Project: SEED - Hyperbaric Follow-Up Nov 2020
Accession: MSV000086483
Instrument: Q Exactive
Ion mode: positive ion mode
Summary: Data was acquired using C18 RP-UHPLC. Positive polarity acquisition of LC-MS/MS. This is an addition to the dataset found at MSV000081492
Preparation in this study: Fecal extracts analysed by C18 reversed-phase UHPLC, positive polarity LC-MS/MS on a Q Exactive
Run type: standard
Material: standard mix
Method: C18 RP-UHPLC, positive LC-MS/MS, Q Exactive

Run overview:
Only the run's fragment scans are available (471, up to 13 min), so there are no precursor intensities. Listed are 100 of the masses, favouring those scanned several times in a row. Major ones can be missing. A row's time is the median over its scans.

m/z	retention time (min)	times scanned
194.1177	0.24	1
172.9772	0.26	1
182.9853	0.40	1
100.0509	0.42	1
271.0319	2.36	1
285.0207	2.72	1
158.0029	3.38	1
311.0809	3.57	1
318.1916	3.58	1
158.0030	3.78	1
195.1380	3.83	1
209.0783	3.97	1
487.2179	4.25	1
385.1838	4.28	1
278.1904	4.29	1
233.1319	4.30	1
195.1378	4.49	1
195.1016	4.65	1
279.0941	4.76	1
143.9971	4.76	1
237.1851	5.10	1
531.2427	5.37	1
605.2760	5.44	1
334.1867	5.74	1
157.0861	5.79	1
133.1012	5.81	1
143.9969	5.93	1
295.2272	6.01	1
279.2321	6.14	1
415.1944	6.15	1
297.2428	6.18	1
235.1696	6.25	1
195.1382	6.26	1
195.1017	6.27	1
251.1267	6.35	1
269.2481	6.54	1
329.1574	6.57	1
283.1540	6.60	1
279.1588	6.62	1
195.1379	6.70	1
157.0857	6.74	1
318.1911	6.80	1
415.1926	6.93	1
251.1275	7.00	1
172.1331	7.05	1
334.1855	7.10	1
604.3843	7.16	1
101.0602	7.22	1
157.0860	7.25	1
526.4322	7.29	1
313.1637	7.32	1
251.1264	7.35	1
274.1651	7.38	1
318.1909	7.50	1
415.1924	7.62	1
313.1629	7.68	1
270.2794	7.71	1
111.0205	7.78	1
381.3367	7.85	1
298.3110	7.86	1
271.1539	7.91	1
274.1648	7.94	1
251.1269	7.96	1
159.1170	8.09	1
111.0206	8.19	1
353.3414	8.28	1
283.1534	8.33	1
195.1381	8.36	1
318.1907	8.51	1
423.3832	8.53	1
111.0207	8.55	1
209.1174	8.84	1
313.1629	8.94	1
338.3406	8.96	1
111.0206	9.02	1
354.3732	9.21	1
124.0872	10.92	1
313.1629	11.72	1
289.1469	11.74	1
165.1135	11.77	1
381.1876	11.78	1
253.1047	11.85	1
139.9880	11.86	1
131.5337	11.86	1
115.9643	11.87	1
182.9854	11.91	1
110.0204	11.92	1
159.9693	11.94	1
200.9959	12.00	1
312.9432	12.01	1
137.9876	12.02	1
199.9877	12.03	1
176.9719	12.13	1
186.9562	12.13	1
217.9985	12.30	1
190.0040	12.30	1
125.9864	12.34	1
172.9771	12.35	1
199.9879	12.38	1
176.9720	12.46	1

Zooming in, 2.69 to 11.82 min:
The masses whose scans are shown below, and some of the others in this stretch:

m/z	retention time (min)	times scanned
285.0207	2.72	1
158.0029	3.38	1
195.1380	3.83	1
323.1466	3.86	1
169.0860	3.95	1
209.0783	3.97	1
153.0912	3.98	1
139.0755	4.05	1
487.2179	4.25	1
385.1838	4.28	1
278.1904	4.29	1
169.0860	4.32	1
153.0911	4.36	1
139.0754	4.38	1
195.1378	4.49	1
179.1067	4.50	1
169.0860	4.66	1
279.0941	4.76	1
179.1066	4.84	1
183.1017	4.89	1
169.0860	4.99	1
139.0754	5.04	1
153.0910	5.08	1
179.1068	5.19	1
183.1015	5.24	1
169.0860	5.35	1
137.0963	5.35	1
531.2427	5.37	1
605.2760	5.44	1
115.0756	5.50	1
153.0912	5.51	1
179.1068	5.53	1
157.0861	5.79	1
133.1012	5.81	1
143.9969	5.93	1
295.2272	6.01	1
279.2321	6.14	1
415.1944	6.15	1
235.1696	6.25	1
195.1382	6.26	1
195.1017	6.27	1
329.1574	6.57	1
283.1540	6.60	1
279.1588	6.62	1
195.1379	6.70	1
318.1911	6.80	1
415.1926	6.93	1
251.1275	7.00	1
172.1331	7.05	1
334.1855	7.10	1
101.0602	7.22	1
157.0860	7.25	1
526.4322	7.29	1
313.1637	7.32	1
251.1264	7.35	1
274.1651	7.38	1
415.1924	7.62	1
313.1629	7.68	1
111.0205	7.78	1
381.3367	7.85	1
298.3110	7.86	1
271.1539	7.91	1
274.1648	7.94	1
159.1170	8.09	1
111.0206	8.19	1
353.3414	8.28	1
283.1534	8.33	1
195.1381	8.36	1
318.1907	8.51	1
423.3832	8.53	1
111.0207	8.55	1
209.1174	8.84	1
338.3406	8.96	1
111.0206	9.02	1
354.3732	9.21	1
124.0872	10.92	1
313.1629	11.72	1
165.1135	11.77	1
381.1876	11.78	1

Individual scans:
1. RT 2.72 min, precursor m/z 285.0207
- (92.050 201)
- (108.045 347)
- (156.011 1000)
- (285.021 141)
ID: [M+H]+ of Sulfachloropyridazine (C10H9ClN4O2S); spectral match. Nc1ccc(S(=O)(=O)Nc2ccc(Cl)nn2)cc1.
Assigned peaks:
m/z 92.050 C6H6N+ (*c1ccc(N)cc1)
m/z 108.045 C6H6NO+
m/z 156.011 C6H6NO2S+ (*S(=O)(=O)c1ccc(N)cc1)
m/z 285.021 C10H10ClN4O2S+ (precursor)

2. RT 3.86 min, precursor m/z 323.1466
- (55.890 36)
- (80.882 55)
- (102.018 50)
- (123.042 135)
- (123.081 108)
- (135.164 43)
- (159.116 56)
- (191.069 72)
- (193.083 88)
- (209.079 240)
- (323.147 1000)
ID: The ion is C15H24NaO6+.
Assigned peaks:
m/z 123.042 C5H8NaO2+
m/z 191.069 C9H12NaO3+
m/z 193.083 C9H14NaO3+
m/z 209.079 C9H14NaO4+
m/z 323.147 C15H24NaO6+ (precursor)

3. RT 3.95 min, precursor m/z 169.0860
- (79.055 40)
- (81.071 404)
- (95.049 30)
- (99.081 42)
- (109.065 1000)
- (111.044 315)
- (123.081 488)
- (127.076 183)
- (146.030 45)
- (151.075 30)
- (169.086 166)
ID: The ion is C9H13O3+.
Assigned peaks:
m/z 79.055 C6H7+ (C3H6O3 lost)
m/z 81.071 C6H9+ (C3H4O3 lost)
m/z 99.081 C6H11O+ (C3H2O2 lost)
m/z 109.065 C7H9O+ (C2H4O2 lost)
m/z 111.044 C6H7O2+ (C3H6O lost)
m/z 127.076 C7H11O2+ (C2H2O lost)
m/z 169.086 C9H13O3+ (precursor)

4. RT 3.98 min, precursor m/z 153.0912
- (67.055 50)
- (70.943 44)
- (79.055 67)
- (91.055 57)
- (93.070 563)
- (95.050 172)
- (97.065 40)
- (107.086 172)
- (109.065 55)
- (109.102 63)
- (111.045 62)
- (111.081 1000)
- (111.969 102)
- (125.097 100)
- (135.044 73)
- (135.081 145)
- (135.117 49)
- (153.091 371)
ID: The ion is C9H13O2+.
Assigned peaks:
m/z 67.055 C5H7+ (C4H6O2 lost)
m/z 79.055 C6H7+ (C3H6O2 lost)
m/z 91.055 C7H7+ (C2H6O2 lost)
m/z 93.070 C7H9+ (C2H4O2 lost)
m/z 95.050 C6H7O+ (C3H6O lost)
m/z 107.086 C8H11+ (CH2O2 lost)
m/z 109.065 C7H9O+ (C2H4O lost)
m/z 109.102 C8H13+ (CO2 lost)
m/z 111.045 C6H7O2+ (C3H6 lost)
m/z 111.081 C7H11O+ (C2H2O lost)
m/z 125.097 C8H13O+ (CO lost)
m/z 135.081 C9H11O+ (H2O lost)
m/z 153.091 C9H13O2+ (precursor)

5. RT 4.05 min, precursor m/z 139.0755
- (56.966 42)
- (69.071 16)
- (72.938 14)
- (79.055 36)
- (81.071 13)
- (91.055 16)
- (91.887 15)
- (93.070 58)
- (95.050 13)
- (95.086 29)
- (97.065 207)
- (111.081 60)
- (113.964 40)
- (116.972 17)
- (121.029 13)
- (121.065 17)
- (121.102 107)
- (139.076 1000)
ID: The ion is C8H11O2+.
Candidates for C8H10O2 [M+H]+, with the chance of each:
0.09 2-Acetyl-3,5-dimethylfuran, CC(=O)c1oc(C)cc1C
0.07 3-Acetyl-2,5-dimethylfuran, CC(=O)c1cc(C)oc1C
0.04 1-(4,5-dimethylfuran-2-yl)ethanone, CC(=O)c1cc(C)c(C)o1
0.03 [(E)-hex-2-en-4-ynyl] acetate, CC#CC=CCOC(C)=O
0.77 something else
Assigned peaks:
m/z 69.071 C5H9+ (C3H2O2 lost)
m/z 79.055 C6H7+ (C2H4O2 lost)
m/z 81.071 C6H9+ (C2H2O2 lost)
m/z 91.055 C7H7+ (CH4O2 lost)
m/z 93.070 C7H9+ (CH2O2 lost)
m/z 95.050 C6H7O+ (C2H4O lost)
m/z 95.086 C7H11+ (CO2 lost)
m/z 97.065 C6H9O+ (C2H2O lost)
m/z 111.081 C7H11O+ (CO lost)
m/z 121.065 C8H9O+ (H2O lost)
m/z 139.076 C8H11O2+ (precursor)

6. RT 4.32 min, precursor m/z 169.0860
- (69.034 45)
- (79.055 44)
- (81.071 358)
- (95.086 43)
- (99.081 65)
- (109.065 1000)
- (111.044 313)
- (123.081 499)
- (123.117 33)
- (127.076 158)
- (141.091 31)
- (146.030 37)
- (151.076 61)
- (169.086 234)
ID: C9H13O3+; most likely C9H12O3 as [M+H]+. No structure assigned.
Candidates for C9H12O3 [M+H]+, with the chance of each:
0.10 3,5-dimethyl-5-(2-oxopropyl)furan-2-one, CC(=O)CC1(C)C=C(C)C(=O)O1
0.08 3-methyl-2-(3-oxobutyl)-2H-furan-5-one, CC(=O)CCC1OC(=O)C=C1C
0.04 CC(=O)CC1(C)OC(C)=CC1=O (in silico)
0.78 something else
Assigned peaks:
m/z 69.034 C4H5O+
m/z 79.055 C6H7+ (C3H6O3 lost)
m/z 81.071 C6H9+ (C3H4O3 lost)
m/z 95.086 C7H11+ (C2H2O3 lost)
m/z 99.081 C6H11O+ (C3H2O2 lost)
m/z 109.065 C7H9O+ (C2H4O2 lost)
m/z 111.044 C6H7O2+ (C3H6O lost)
m/z 127.076 C7H11O2+ (C2H2O lost)
m/z 151.076 C9H11O2+ (H2O lost)
m/z 169.086 C9H13O3+ (precursor)

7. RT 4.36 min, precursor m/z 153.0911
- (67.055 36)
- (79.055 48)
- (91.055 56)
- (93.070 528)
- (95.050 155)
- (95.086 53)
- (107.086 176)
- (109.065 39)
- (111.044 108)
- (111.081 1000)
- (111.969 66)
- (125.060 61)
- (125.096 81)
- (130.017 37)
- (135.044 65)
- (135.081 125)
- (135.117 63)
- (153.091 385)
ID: The ion is C9H13O2+.
Assigned peaks:
m/z 79.055 C6H7+ (C3H6O2 lost)
m/z 91.055 C7H7+ (C2H6O2 lost)
m/z 93.070 C7H9+ (C2H4O2 lost)
m/z 95.050 C6H7O+ (C3H6O lost)
m/z 95.086 C7H11+ (C2H2O2 lost)
m/z 107.086 C8H11+ (CH2O2 lost)
m/z 111.044 C6H7O2+ (C3H6 lost)
m/z 111.081 C7H11O+ (C2H2O lost)
m/z 125.060 C7H9O2+ (C2H4 lost)
m/z 125.096 C8H13O+ (CO lost)
m/z 135.081 C9H11O+ (H2O lost)
m/z 153.091 C9H13O2+ (precursor)

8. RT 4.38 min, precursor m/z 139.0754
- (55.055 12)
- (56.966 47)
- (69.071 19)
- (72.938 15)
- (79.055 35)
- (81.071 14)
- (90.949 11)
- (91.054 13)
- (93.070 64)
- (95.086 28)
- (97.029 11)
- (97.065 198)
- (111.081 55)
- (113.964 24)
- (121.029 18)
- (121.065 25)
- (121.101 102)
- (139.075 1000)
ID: The ion is C8H11O2+.
Candidates for C8H10O2 [M+H]+, with the chance of each:
0.09 2-Acetyl-3,5-dimethylfuran, CC(=O)c1oc(C)cc1C
0.07 3-Acetyl-2,5-dimethylfuran, CC(=O)c1cc(C)oc1C
0.04 1-(4,5-dimethylfuran-2-yl)ethanone, CC(=O)c1cc(C)c(C)o1
0.03 [(E)-hex-2-en-4-ynyl] acetate, CC#CC=CCOC(C)=O
0.77 something else
Assigned peaks:
m/z 55.055 C4H7+ (C4H4O2 lost)
m/z 69.071 C5H9+ (C3H2O2 lost)
m/z 79.055 C6H7+ (C2H4O2 lost)
m/z 81.071 C6H9+ (C2H2O2 lost)
m/z 91.054 C7H7+ (CH4O2 lost)
m/z 93.070 C7H9+ (CH2O2 lost)
m/z 95.086 C7H11+ (CO2 lost)
m/z 97.029 C5H5O2+ (C3H6 lost)
m/z 97.065 C6H9O+ (C2H2O lost)
m/z 111.081 C7H11O+ (CO lost)
m/z 121.065 C8H9O+ (H2O lost)
m/z 139.075 C8H11O2+ (precursor)

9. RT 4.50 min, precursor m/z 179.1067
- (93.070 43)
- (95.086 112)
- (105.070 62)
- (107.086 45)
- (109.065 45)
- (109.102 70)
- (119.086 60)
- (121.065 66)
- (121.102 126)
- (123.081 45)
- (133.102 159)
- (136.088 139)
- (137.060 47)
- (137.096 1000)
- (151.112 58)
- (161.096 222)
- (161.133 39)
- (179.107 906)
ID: C11H15O2+; most likely C11H14O2 as [M+H]+. No structure assigned.
Candidates for C11H14O2 [M+H]+, with the chance of each:
0.16 3-acetyl-2,4,4-trimethylcyclohexa-2,5-dien-1-one, CC(=O)C1=C(C)C(=O)C=CC1(C)C
0.10 2,6-dimethyl-6-(2-oxopropyl)cyclohexa-2,4-dien-1-one, CC(=O)CC1(C)C=CC=C(C)C1=O
0.07 5-acetyl-4,6,6-trimethylcyclohexa-2,4-dien-1-one, CC(=O)C1=C(C)C=CC(=O)C1(C)C
0.67 something else
Assigned peaks:
m/z 93.070 C7H9+ (C4H6O2 lost)
m/z 95.086 C7H11+ (C4H4O2 lost)
m/z 105.070 C8H9+ (C3H6O2 lost)
m/z 107.086 C8H11+ (C3H4O2 lost)
m/z 109.065 C7H9O+ (C4H6O lost)
m/z 109.102 C8H13+ (C3H2O2 lost)
m/z 119.086 C9H11+ (C2H4O2 lost)
m/z 121.065 C8H9O+ (C3H6O lost)
m/z 121.102 C9H13+ (C2H2O2 lost)
m/z 133.102 C10H13+ (CH2O2 lost)
m/z 136.088 C9H12O+•
m/z 137.060 C8H9O2+ (C3H6 lost)
m/z 137.096 C9H13O+ (C2H2O lost)
m/z 151.112 C10H15O+ (CO lost)
m/z 161.096 C11H13O+ (H2O lost)
m/z 179.107 C11H15O2+ (precursor)

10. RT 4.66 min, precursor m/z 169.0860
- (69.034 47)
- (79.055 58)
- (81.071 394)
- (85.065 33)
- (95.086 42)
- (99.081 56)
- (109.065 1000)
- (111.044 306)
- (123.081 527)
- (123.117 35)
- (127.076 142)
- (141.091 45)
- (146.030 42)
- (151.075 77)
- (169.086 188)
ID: The ion is C9H13O3+.
Assigned peaks:
m/z 69.034 C4H5O+
m/z 79.055 C6H7+ (C3H6O3 lost)
m/z 81.071 C6H9+ (C3H4O3 lost)
m/z 95.086 C7H11+ (C2H2O3 lost)
m/z 99.081 C6H11O+ (C3H2O2 lost)
m/z 109.065 C7H9O+ (C2H4O2 lost)
m/z 111.044 C6H7O2+ (C3H6O lost)
m/z 127.076 C7H11O2+ (C2H2O lost)
m/z 141.091 C8H13O2+ (CO lost)
m/z 151.075 C9H11O2+ (H2O lost)
m/z 169.086 C9H13O3+ (precursor)

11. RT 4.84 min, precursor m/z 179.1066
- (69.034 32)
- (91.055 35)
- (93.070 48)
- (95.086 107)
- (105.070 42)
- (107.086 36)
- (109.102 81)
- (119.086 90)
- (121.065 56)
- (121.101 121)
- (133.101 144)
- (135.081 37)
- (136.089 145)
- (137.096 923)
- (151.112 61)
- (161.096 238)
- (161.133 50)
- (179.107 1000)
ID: C11H15O2+; most likely C11H14O2 as [M+H]+. No structure assigned. Class: Organooxygen compounds.
Candidates for C11H14O2 [M+H]+, with the chance of each:
0.16 3-acetyl-2,4,4-trimethylcyclohexa-2,5-dien-1-one, CC(=O)C1=C(C)C(=O)C=CC1(C)C
0.10 2,6-dimethyl-6-(2-oxopropyl)cyclohexa-2,4-dien-1-one, CC(=O)CC1(C)C=CC=C(C)C1=O
0.07 5-acetyl-4,6,6-trimethylcyclohexa-2,4-dien-1-one, CC(=O)C1=C(C)C=CC(=O)C1(C)C
0.67 something else
Assigned peaks:
m/z 93.070 C7H9+ (C4H6O2 lost)
m/z 95.086 C7H11+ (C4H4O2 lost)
m/z 105.070 C8H9+ (C3H6O2 lost)
m/z 109.102 C8H13+ (C3H2O2 lost)
m/z 119.086 C9H11+ (C2H4O2 lost)
m/z 121.065 C8H9O+ (C3H6O lost)
m/z 121.101 C9H13+ (C2H2O2 lost)
m/z 133.101 C10H13+ (CH2O2 lost)
m/z 135.081 C9H11O+ (C2H4O lost)
m/z 136.089 C9H12O+•
m/z 137.096 C9H13O+ (C2H2O lost)
m/z 151.112 C10H15O+ (CO lost)
m/z 161.096 C11H13O+ (H2O lost)
m/z 179.107 C11H15O2+ (precursor)

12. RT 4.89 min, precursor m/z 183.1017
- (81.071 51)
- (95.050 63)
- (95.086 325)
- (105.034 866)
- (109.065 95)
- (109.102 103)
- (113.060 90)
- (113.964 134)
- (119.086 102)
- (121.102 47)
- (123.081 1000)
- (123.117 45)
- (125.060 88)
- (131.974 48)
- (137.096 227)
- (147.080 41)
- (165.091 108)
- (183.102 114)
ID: C10H15O3+; most likely C10H14O3 as [M+H]+. No structure assigned.
Assigned peaks:
m/z 81.071 C6H9+
m/z 95.050 C6H7O+ (C4H8O2 lost)
m/z 95.086 C7H11+ (C3H4O3 lost)
m/z 105.034 C7H5O+
m/z 109.065 C7H9O+ (C3H6O2 lost)
m/z 109.102 C8H13+ (C2H2O3 lost)
m/z 113.060 C6H9O2+ (C4H6O lost)
m/z 119.086 C9H11+ (CH2O2 + H2O lost)
m/z 121.102 C9H13+ (CH2O3 lost)
m/z 125.060 C7H9O2+ (C3H6O lost)
m/z 137.096 C9H13O+ (CH2O2 lost)
m/z 147.080 C10H11O+ (2 H2O lost)
m/z 165.091 C10H13O2+ (H2O lost)
m/z 183.102 C10H15O3+ (precursor)

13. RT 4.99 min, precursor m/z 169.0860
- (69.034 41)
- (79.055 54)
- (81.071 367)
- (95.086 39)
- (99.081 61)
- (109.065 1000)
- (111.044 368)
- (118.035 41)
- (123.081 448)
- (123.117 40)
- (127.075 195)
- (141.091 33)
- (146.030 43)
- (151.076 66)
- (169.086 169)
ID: The ion is C9H13O3+.
Assigned peaks:
m/z 69.034 C4H5O+
m/z 79.055 C6H7+ (C3H6O3 lost)
m/z 81.071 C6H9+ (C3H4O3 lost)
m/z 99.081 C6H11O+ (C3H2O2 lost)
m/z 109.065 C7H9O+ (C2H4O2 lost)
m/z 111.044 C6H7O2+ (C3H6O lost)
m/z 127.075 C7H11O2+ (C2H2O lost)
m/z 151.076 C9H11O2+ (H2O lost)
m/z 169.086 C9H13O3+ (precursor)

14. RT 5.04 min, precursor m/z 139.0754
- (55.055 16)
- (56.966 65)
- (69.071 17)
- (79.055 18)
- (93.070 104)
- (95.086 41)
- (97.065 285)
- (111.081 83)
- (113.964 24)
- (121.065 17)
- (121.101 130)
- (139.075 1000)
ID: The ion is C8H11O2+.
Candidates for C8H10O2 [M+H]+, with the chance of each:
0.09 2-Acetyl-3,5-dimethylfuran, CC(=O)c1oc(C)cc1C
0.07 3-Acetyl-2,5-dimethylfuran, CC(=O)c1cc(C)oc1C
0.04 1-(4,5-dimethylfuran-2-yl)ethanone, CC(=O)c1cc(C)c(C)o1
0.03 [(E)-hex-2-en-4-ynyl] acetate, CC#CC=CCOC(C)=O
0.77 something else
Assigned peaks:
m/z 55.055 C4H7+ (C4H4O2 lost)
m/z 69.071 C5H9+ (C3H2O2 lost)
m/z 79.055 C6H7+ (C2H4O2 lost)
m/z 93.070 C7H9+ (CH2O2 lost)
m/z 95.086 C7H11+ (CO2 lost)
m/z 97.065 C6H9O+ (C2H2O lost)
m/z 111.081 C7H11O+ (CO lost)
m/z 121.065 C8H9O+ (H2O lost)
m/z 139.075 C8H11O2+ (precursor)

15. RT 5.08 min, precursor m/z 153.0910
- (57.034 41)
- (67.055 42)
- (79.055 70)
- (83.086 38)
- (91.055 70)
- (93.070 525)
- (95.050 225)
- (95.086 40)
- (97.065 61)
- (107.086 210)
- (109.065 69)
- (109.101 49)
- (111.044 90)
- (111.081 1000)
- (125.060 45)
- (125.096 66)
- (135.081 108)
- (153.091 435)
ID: The ion is C9H13O2+.
Assigned peaks:
m/z 57.034 C3H5O+ (C6H8O lost)
m/z 67.055 C5H7+ (C4H6O2 lost)
m/z 79.055 C6H7+ (C3H6O2 lost)
m/z 91.055 C7H7+ (C2H6O2 lost)
m/z 93.070 C7H9+ (C2H4O2 lost)
m/z 95.050 C6H7O+ (C3H6O lost)
m/z 97.065 C6H9O+ (C3H4O lost)
m/z 107.086 C8H11+ (CH2O2 lost)
m/z 109.065 C7H9O+ (C2H4O lost)
m/z 109.101 C8H13+ (CO2 lost)
m/z 111.044 C6H7O2+ (C3H6 lost)
m/z 111.081 C7H11O+ (C2H2O lost)
m/z 125.060 C7H9O2+ (C2H4 lost)
m/z 125.096 C8H13O+ (CO lost)
m/z 135.081 C9H11O+ (H2O lost)
m/z 153.091 C9H13O2+ (precursor)

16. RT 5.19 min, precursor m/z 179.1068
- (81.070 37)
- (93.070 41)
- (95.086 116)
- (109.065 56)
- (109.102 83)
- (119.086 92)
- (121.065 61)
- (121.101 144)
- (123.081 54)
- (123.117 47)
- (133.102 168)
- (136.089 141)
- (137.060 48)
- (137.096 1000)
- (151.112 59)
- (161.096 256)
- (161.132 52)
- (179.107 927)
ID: C11H15O2+; most likely C11H14O2 as [M+H]+. No structure assigned. Class: Organooxygen compounds.
Candidates for C11H14O2 [M+H]+, with the chance of each:
0.16 3-acetyl-2,4,4-trimethylcyclohexa-2,5-dien-1-one, CC(=O)C1=C(C)C(=O)C=CC1(C)C
0.10 2,6-dimethyl-6-(2-oxopropyl)cyclohexa-2,4-dien-1-one, CC(=O)CC1(C)C=CC=C(C)C1=O
0.07 5-acetyl-4,6,6-trimethylcyclohexa-2,4-dien-1-one, CC(=O)C1=C(C)C=CC(=O)C1(C)C
0.67 something else
Assigned peaks:
m/z 93.070 C7H9+ (C4H6O2 lost)
m/z 95.086 C7H11+ (C4H4O2 lost)
m/z 109.065 C7H9O+ (C4H6O lost)
m/z 109.102 C8H13+ (C3H2O2 lost)
m/z 119.086 C9H11+ (C2H4O2 lost)
m/z 121.065 C8H9O+ (C3H6O lost)
m/z 121.101 C9H13+ (C2H2O2 lost)
m/z 123.117 C9H15+ (C2O2 lost)
m/z 133.102 C10H13+ (CH2O2 lost)
m/z 136.089 C9H12O+•
m/z 137.060 C8H9O2+ (C3H6 lost)
m/z 137.096 C9H13O+ (C2H2O lost)
m/z 151.112 C10H15O+ (CO lost)
m/z 161.096 C11H13O+ (H2O lost)
m/z 179.107 C11H15O2+ (precursor)

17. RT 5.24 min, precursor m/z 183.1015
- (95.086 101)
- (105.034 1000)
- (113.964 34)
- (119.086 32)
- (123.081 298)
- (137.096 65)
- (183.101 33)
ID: The ion is C10H15O3+.
Assigned peaks:
m/z 95.086 C7H11+ (C3H4O3 lost)
m/z 105.034 C7H5O+
m/z 137.096 C9H13O+ (CH2O2 lost)
m/z 183.101 C10H15O3+ (precursor)

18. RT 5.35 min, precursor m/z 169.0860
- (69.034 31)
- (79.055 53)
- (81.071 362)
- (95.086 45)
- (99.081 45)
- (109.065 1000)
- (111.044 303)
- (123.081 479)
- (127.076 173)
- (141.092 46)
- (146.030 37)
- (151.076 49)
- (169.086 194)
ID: The ion is C9H13O3+.
Assigned peaks:
m/z 79.055 C6H7+ (C3H6O3 lost)
m/z 81.071 C6H9+ (C3H4O3 lost)
m/z 95.086 C7H11+ (C2H2O3 lost)
m/z 99.081 C6H11O+ (C3H2O2 lost)
m/z 109.065 C7H9O+ (C2H4O2 lost)
m/z 111.044 C6H7O2+ (C3H6O lost)
m/z 127.076 C7H11O2+ (C2H2O lost)
m/z 141.092 C8H13O2+ (CO lost)
m/z 151.076 C9H11O2+ (H2O lost)
m/z 169.086 C9H13O3+ (precursor)

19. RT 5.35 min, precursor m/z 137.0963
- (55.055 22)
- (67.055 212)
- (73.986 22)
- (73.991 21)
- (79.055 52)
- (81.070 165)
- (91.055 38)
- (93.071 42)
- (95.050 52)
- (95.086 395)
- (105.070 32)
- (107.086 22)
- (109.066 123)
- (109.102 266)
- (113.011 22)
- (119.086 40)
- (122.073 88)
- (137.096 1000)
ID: The ion is C9H13O+.
Assigned peaks:
m/z 55.055 C4H7+ (C5H6O lost)
m/z 67.055 C5H7+ (C4H6O lost)
m/z 79.055 C6H7+ (C3H6O lost)
m/z 81.070 C6H9+ (C3H4O lost)
m/z 91.055 C7H7+ (C2H6O lost)
m/z 93.071 C7H9+ (C2H4O lost)
m/z 95.050 C6H7O+ (C3H6 lost)
m/z 95.086 C7H11+ (C2H2O lost)
m/z 105.070 C8H9+ (CH4O lost)
m/z 107.086 C8H11+ (CH2O lost)
m/z 109.066 C7H9O+ (C2H4 lost)
m/z 109.102 C8H13+ (CO lost)
m/z 119.086 C9H11+ (H2O lost)
m/z 122.073 C8H10O+•
m/z 137.096 C9H13O+ (precursor)

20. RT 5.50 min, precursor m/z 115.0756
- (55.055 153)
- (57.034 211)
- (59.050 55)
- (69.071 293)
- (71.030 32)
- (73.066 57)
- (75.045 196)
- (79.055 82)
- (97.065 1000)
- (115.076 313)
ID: C6H11O2+; most likely C6H10O2 as [M+H]+. No structure assigned.
Candidates for C6H10O2 [M+H]+, with the chance of each:
0.34 Hexane-2,5-dione, CC(=O)CCC(C)=O
0.03 4-hydroxyhex-3-en-2-one, CCC(O)=CC(C)=O
0.63 something else
Assigned peaks:
m/z 55.055 C4H7+ (C2H4O2 lost)
m/z 57.034 C3H5O+ (C3H6O lost)
m/z 59.050 C3H7O+ (C3H4O lost)
m/z 69.071 C5H9+ (CH2O2 lost)
m/z 73.066 C4H9O+ (C2H2O lost)
m/z 75.045 C3H7O2+ (C3H4 lost)
m/z 79.055 C6H7+ (2 H2O lost)
m/z 97.065 C6H9O+ (H2O lost)
m/z 115.076 C6H11O2+ (precursor)

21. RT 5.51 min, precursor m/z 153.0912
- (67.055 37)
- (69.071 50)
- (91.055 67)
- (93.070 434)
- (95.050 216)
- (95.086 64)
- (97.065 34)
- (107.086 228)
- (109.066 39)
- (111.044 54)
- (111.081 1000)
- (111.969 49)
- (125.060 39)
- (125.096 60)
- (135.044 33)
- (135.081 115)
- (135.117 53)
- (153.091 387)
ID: The ion is C9H13O2+.
Assigned peaks:
m/z 69.071 C5H9+ (C4H4O2 lost)
m/z 91.055 C7H7+ (C2H6O2 lost)
m/z 93.070 C7H9+ (C2H4O2 lost)
m/z 95.050 C6H7O+ (C3H6O lost)
m/z 95.086 C7H11+ (C2H2O2 lost)
m/z 107.086 C8H11+ (CH2O2 lost)
m/z 111.044 C6H7O2+ (C3H6 lost)
m/z 111.081 C7H11O+ (C2H2O lost)
m/z 125.096 C8H13O+ (CO lost)
m/z 135.081 C9H11O+ (H2O lost)
m/z 153.091 C9H13O2+ (precursor)

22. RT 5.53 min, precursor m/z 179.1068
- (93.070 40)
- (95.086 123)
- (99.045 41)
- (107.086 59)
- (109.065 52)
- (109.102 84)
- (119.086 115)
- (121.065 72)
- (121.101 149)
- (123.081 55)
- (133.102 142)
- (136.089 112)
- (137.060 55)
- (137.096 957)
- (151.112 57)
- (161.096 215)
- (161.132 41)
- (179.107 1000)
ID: The ion is C11H15O2+.
Assigned peaks:
m/z 93.070 C7H9+ (C4H6O2 lost)
m/z 95.086 C7H11+ (C4H4O2 lost)
m/z 99.045 C5H7O2+ (C6H8 lost)
m/z 107.086 C8H11+ (C3H4O2 lost)
m/z 109.065 C7H9O+ (C4H6O lost)
m/z 109.102 C8H13+ (C3H2O2 lost)
m/z 119.086 C9H11+ (C2H4O2 lost)
m/z 121.065 C8H9O+ (C3H6O lost)
m/z 121.101 C9H13+ (C2H2O2 lost)
m/z 133.102 C10H13+ (CH2O2 lost)
m/z 136.089 C9H12O+•
m/z 137.060 C8H9O2+ (C3H6 lost)
m/z 137.096 C9H13O+ (C2H2O lost)
m/z 151.112 C10H15O+ (CO lost)
m/z 161.096 C11H13O+ (H2O lost)
m/z 179.107 C11H15O2+ (precursor)

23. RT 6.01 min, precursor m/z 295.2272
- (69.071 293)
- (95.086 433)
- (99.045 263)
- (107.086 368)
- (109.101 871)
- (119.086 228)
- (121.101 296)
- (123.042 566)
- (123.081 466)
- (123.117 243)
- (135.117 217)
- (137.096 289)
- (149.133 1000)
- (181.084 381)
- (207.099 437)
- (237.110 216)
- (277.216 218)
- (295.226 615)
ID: The ion is C18H31O3+.
Assigned peaks:
m/z 69.071 C5H9+
m/z 95.086 C7H11+
m/z 99.045 C5H7O2+
m/z 107.086 C8H11+
m/z 109.101 C8H13+
m/z 119.086 C9H11+
m/z 121.101 C9H13+
m/z 123.117 C9H15+
m/z 135.117 C10H15+
m/z 137.096 C9H13O+
m/z 149.133 C11H17+
m/z 295.226 C18H31O3+ (precursor)

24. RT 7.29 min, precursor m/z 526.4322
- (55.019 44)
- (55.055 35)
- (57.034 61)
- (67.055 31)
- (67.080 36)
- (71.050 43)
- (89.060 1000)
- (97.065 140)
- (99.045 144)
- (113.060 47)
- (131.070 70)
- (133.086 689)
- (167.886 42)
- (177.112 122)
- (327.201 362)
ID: C27H60NO8+; most likely C27H56O8 as [M+NH4]+. No structure assigned.
Candidates for C27H56O8 [M+NH4]+, with the chance of each:
0.19 CCCCCCCCCCCCCOCCOCCOCCOCCOCCOCCOCCO
0.10 CCCCCCCCCCCC(C)OCCOCCOCCOCCOCCOCCOCCO (in silico)
0.71 something else
Assigned peaks:
m/z 55.019 C3H3O+
m/z 57.034 C3H5O+
m/z 71.050 C4H7O+
m/z 97.065 C6H9O+
m/z 99.045 C5H7O2+
m/z 113.060 C6H9O2+
m/z 131.070 C6H11O3+

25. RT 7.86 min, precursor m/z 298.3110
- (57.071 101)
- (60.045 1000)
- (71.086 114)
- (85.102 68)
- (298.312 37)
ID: C19H40NO+; most likely C19H39NO as [M+H]+. No structure assigned.
Candidates for C19H39NO [M+H]+, with the chance of each:
0.10 N-heptadecan-2-ylacetamide, CCCCCCCCCCCCCCCC(C)NC(C)=O
0.05 N-heptadecylacetamide, CCCCCCCCCCCCCCCCCNC(C)=O
0.85 something else
Assigned peaks:
m/z 57.071 C4H9+
m/z 60.045 C2H6NO+
m/z 71.086 C5H11+
m/z 85.102 C6H13+
m/z 298.312 C19H40NO+ (precursor)

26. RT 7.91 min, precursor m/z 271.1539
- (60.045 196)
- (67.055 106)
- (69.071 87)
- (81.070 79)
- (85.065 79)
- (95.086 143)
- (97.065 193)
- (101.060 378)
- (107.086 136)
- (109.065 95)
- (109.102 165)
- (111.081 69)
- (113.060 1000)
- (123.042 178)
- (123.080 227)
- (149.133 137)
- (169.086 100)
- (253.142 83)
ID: Tentative composition C14H23O5+.
Assigned peaks:
m/z 67.055 C5H7+
m/z 69.071 C5H9+
m/z 81.070 C6H9+
m/z 85.065 C5H9O+
m/z 95.086 C7H11+
m/z 97.065 C6H9O+
m/z 101.060 C5H9O2+
m/z 107.086 C8H11+
m/z 109.065 C7H9O+
m/z 109.102 C8H13+
m/z 111.081 C7H11O+
m/z 113.060 C6H9O2+
m/z 149.133 C11H17+
m/z 169.086 C9H13O3+

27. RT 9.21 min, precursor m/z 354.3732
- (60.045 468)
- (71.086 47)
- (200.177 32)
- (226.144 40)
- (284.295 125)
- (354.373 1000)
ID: The ion is C23H48NO+.
Assigned peaks:
m/z 60.045 C2H6NO+
m/z 71.086 C5H11+
m/z 284.295 C18H38NO+ (C5H10 lost)
m/z 354.373 C23H48NO+ (precursor)

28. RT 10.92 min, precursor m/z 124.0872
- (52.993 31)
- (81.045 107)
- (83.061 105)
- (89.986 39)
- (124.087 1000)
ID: The ion is C6H10N3+.
Assigned peaks:
m/z 81.045 C4H5N2+ (C2H5N lost)
m/z 83.061 C4H7N2+ (C2H3N lost)
m/z 124.087 C6H10N3+ (precursor)

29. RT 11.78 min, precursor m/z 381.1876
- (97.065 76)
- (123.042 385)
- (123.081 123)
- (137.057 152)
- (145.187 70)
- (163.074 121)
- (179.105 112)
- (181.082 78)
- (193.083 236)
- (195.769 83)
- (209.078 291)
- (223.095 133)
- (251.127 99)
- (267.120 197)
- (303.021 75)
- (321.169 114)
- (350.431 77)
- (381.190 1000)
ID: C18H30NaO7+; most likely C18H30O7 as [M+Na]+. No structure assigned.
Assigned peaks:
m/z 97.065 C6H9O+
m/z 123.042 C5H8NaO2+
m/z 137.057 C6H10NaO2+
m/z 163.074 C8H12NaO2+
m/z 179.105 C9H16NaO2+
m/z 193.083 C9H14NaO3+
m/z 209.078 C9H14NaO4+
m/z 223.095 C10H16NaO4+
m/z 251.127 C12H20NaO4+
m/z 381.190 C18H30NaO7+ (precursor)

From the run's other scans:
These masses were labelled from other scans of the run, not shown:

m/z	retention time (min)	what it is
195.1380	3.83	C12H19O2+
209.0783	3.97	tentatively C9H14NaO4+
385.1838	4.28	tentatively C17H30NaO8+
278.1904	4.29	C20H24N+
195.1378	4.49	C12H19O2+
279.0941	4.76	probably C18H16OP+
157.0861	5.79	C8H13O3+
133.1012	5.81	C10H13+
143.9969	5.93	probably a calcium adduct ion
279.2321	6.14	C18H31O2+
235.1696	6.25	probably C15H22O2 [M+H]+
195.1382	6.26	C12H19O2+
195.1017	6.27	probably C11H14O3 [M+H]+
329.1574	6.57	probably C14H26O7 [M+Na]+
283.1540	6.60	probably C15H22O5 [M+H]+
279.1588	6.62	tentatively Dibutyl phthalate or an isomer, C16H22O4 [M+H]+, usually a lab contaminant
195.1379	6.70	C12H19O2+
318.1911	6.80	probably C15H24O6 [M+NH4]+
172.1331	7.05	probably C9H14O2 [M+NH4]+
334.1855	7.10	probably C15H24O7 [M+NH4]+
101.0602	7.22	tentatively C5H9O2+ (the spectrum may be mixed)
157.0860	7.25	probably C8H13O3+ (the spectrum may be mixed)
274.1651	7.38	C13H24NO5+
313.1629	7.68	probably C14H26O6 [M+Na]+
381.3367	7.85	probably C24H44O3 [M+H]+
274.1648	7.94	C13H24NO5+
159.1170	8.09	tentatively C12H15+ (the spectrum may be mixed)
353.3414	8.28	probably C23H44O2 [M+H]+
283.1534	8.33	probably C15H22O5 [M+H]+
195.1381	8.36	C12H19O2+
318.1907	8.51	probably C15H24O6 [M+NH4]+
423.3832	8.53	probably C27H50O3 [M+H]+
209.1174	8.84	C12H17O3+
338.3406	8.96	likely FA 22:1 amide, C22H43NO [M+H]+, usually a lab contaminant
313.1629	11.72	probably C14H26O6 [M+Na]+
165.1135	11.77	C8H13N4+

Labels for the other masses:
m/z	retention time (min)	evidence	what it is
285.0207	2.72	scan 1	putatively Sulfachloropyridazine, C10H9ClN4O2S [M+H]+, often an added standard
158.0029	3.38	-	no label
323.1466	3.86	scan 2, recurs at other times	C15H24NaO6+ (perhaps background, or a peak's tail)
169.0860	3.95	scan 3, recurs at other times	C9H13O3+ (perhaps background, or a peak's tail)
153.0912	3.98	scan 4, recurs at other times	C9H13O2+ (perhaps background, or a peak's tail)
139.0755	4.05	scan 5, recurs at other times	C8H11O2+ (perhaps background, or a peak's tail)
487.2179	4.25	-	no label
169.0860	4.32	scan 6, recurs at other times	probably C9H12O3 [M+H]+ (perhaps background, or a peak's tail)
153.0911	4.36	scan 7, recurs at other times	C9H13O2+ (perhaps background, or a peak's tail)
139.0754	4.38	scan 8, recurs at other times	C8H11O2+ (perhaps background, or a peak's tail)
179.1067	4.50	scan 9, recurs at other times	probably C11H14O2 [M+H]+ (perhaps background, or a peak's tail)
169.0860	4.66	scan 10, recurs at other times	C9H13O3+ (perhaps background, or a peak's tail)
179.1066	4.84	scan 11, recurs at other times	probably C11H14O2 [M+H]+ (perhaps background, or a peak's tail)
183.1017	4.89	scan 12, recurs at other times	probably C10H14O3 [M+H]+ (perhaps background, or a peak's tail)
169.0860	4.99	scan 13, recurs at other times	C9H13O3+ (perhaps background, or a peak's tail)
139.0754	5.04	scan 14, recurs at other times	C8H11O2+ (perhaps background, or a peak's tail)
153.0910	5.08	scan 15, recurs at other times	C9H13O2+ (perhaps background, or a peak's tail)
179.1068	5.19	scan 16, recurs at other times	probably C11H14O2 [M+H]+ (perhaps background, or a peak's tail)
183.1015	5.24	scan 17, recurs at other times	C10H15O3+ (perhaps background, or a peak's tail)
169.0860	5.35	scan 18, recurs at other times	C9H13O3+ (perhaps background, or a peak's tail)
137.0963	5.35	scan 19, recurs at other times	C9H13O+ (perhaps background, or a peak's tail)
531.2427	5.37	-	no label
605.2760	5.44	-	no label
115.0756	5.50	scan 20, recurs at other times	probably C6H10O2 [M+H]+ (perhaps background, or a peak's tail)
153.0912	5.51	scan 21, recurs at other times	C9H13O2+ (perhaps background, or a peak's tail)
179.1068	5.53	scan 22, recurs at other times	C11H15O2+ (perhaps background, or a peak's tail)
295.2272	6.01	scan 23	C18H31O3+
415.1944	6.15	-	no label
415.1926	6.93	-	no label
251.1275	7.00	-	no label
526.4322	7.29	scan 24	probably C27H56O8 [M+NH4]+
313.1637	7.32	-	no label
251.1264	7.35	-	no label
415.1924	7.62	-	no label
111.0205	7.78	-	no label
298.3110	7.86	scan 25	probably C19H39NO [M+H]+
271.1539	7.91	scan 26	tentatively C14H23O5+
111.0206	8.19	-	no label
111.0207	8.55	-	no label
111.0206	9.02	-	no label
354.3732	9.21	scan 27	C23H48NO+
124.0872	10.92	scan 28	C6H10N3+
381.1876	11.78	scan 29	probably C18H30O7 [M+Na]+